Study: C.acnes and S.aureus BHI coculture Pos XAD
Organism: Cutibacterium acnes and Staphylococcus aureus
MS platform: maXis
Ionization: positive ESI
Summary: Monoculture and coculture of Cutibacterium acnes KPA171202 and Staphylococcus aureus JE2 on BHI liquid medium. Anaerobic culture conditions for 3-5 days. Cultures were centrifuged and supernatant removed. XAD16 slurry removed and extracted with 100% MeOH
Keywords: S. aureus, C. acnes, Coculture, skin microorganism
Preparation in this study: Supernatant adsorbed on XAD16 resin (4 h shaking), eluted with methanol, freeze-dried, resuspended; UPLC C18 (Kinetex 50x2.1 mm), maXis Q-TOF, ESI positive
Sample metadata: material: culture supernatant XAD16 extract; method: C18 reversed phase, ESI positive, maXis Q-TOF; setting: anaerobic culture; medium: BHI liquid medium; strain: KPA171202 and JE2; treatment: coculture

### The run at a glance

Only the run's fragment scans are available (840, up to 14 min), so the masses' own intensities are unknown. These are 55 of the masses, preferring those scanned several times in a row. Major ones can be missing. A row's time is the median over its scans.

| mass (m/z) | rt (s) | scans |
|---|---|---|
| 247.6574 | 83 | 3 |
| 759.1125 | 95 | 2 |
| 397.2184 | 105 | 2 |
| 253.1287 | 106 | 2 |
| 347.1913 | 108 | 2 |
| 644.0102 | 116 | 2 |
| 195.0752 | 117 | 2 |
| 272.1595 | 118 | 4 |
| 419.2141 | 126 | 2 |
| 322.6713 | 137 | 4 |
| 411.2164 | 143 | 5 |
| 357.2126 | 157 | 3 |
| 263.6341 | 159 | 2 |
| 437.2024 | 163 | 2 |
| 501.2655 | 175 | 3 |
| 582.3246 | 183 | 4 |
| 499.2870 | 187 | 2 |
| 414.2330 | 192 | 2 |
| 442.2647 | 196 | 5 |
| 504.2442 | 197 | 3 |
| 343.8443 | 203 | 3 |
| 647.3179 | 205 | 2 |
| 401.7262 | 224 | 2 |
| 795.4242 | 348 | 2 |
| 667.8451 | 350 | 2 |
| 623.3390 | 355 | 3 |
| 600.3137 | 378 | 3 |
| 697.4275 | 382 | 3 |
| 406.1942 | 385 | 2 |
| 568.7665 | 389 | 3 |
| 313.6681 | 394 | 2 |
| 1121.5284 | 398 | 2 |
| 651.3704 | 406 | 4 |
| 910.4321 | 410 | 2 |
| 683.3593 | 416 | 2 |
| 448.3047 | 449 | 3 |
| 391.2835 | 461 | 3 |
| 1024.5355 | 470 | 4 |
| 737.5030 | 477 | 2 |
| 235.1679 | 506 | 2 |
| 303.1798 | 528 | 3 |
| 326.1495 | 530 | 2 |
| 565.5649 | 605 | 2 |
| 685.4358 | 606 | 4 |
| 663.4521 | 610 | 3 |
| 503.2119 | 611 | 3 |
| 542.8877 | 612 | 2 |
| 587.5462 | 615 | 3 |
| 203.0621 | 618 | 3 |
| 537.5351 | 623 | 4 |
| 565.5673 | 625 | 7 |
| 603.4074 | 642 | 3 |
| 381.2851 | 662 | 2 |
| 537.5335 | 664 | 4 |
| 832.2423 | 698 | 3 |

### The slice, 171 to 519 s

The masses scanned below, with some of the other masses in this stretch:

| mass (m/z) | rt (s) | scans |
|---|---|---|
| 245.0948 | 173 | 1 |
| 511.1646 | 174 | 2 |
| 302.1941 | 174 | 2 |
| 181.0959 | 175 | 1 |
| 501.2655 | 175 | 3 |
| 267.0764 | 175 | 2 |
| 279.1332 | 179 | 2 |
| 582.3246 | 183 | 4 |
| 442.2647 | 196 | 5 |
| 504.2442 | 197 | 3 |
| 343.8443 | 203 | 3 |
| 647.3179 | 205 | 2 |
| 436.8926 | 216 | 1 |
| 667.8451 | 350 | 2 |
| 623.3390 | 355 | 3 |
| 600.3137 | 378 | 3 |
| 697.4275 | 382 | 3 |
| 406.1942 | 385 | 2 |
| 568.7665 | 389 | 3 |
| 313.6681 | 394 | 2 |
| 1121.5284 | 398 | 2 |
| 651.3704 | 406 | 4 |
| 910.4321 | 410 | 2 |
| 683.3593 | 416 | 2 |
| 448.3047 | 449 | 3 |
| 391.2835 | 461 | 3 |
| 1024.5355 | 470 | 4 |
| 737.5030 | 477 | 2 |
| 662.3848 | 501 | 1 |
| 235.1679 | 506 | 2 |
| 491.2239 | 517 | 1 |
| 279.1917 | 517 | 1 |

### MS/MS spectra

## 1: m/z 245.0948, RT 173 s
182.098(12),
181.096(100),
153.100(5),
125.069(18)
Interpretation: Tentatively Cyclo(L-Pro-OMet), C[S+]([O-])CCC1NC(=O)C2CCCN2C1=O or a related isomer (C10H16N2O3S, [M+H]+). Estimated probability 0.63. Likely class: Carboxylic acids and derivatives.
Assigned peaks: 181.096 = C9H13N2O2+ (CH4OS lost)

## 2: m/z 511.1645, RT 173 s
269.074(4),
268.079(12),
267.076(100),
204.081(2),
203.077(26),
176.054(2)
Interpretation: Comes out with scan 1, and together they fit one molecule, C10H16N2O3S, as [M+H]+ there and [2M+Na]+ here. The ion is then C20H32N4NaO6S2+.

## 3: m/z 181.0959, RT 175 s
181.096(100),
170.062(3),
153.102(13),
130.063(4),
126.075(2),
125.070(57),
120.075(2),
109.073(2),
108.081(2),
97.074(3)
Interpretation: The ion is C9H13N2O2+. A better scan would help confirm this. Estimated probability 0.96.
Assigned peaks: 125.070 = C6H9N2O+ (C3H4O lost); 181.096 = C9H13N2O2+ precursor

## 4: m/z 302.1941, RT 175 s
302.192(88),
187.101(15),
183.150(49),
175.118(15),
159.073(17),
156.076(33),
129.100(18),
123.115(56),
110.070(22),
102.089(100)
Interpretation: Best ion formula, uncertain: C15H28NO5+. A better scan would help confirm this. Some main peaks are unassigned, so the spectrum may be mixed.

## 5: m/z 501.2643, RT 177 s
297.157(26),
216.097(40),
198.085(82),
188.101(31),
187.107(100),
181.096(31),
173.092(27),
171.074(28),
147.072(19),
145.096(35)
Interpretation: Best ion formula, uncertain: C21H37N6O8+. Estimated probability 0.55.
Assigned peaks: 145.096 = C6H13N2O2+; 181.096 = C9H13N2O2+; 187.107 = C8H15N2O3+; 188.101 = C7H14N3O3+; 198.085 = C8H12N3O3+; 216.097 = C8H14N3O4+; 297.157 = C18H21N2O2+

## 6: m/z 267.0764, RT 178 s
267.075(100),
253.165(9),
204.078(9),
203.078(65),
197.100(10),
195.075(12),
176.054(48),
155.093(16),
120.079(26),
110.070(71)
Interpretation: Appears at about the same time as scan 1, and together they fit one molecule, C10H16N2O3S, as [M+H]+ there and [M+Na]+ here. From this scan alone: Low-mass fragments fit 110.070 C5H8N3+.

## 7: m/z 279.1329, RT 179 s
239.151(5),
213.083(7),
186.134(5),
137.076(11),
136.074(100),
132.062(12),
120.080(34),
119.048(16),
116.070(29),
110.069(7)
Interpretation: Tentatively tyrosyl-proline, NC(Cc1ccc(O)cc1)C(=O)N1CCCC1C(=O)O or a related isomer (C14H18N2O4, [M+H]+). Estimated probability 0.51. Likely class: Carboxylic acids and derivatives.
Assigned peaks: 116.070 = C5H10NO2+; 119.048 = C8H7O+; 120.080 = C8H10N+; 136.074 = C8H10NO+

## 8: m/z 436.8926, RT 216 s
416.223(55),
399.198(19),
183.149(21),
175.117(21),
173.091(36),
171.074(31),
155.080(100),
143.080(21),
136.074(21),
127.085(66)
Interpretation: Low-mass fragments fit 173.091 C7H13N2O3+.

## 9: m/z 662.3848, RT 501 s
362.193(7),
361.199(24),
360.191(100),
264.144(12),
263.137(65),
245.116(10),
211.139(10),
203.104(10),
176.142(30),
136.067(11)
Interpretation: Best ion formula, uncertain: C37H52N5O6+. Estimated probability 0.58.
Assigned peaks: 176.142 = C12H18N+; 211.139 = C6H19N4O4+; 245.116 = C15H17O3+; 263.137 = C14H19N2O3+

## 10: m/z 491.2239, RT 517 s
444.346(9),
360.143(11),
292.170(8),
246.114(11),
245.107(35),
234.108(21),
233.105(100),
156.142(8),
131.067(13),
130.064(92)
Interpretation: Low-mass fragments fit 130.064 C9H8N+.

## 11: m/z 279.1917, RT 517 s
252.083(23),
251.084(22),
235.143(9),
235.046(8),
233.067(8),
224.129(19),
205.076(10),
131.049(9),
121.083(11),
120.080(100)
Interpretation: Not annotated.

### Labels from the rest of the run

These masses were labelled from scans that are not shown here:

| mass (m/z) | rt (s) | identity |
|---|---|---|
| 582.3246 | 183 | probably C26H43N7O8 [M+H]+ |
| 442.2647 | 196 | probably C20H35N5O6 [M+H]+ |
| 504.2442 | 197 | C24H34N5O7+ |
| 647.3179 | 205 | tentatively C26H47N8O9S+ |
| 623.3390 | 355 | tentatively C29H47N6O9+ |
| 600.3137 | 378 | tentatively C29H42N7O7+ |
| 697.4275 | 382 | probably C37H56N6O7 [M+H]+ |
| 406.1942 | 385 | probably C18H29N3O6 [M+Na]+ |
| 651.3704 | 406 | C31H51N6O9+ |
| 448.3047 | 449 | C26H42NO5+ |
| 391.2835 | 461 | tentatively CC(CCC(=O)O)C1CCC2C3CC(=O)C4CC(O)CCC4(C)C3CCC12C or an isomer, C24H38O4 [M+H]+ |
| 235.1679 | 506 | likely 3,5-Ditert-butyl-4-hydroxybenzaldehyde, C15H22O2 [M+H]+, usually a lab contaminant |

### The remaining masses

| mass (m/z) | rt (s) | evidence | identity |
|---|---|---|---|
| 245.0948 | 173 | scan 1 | tentatively Cyclo(L-Pro-OMet) or an isomer, C10H16N2O3S [M+H]+ |
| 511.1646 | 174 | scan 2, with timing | probably [2M+Na]+ of the molecule that gives 245.0948 (tentatively Cyclo(L-Pro-OMet) or an isomer) |
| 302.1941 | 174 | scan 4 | tentatively C15H28NO5+ (the spectrum may be mixed) |
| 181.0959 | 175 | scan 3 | probably C9H13N2O2+ |
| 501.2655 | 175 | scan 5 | tentatively C21H37N6O8+ |
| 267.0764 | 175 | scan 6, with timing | probably [M+Na]+ of the molecule that gives 245.0948 (tentatively Cyclo(L-Pro-OMet) or an isomer) |
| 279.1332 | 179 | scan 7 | tentatively tyrosyl-proline or an isomer, C14H18N2O4 [M+H]+ |
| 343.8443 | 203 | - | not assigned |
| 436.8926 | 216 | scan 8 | not assigned |
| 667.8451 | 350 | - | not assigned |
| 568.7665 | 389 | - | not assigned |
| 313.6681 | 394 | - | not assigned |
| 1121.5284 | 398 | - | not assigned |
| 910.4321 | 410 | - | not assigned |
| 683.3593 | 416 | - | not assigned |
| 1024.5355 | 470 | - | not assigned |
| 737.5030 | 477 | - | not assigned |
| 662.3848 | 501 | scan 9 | tentatively C37H52N5O6+ |
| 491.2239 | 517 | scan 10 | not assigned |
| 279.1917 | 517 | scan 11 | not assigned |

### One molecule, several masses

- At 173 s, 3 masses probably come from one molecule, tentatively Cyclo(L-Pro-OMet) or an isomer (C10H16N2O3S): 245.0948 [M+H]+, 267.0764 [M+Na]+ and 511.1646 [2M+Na]+.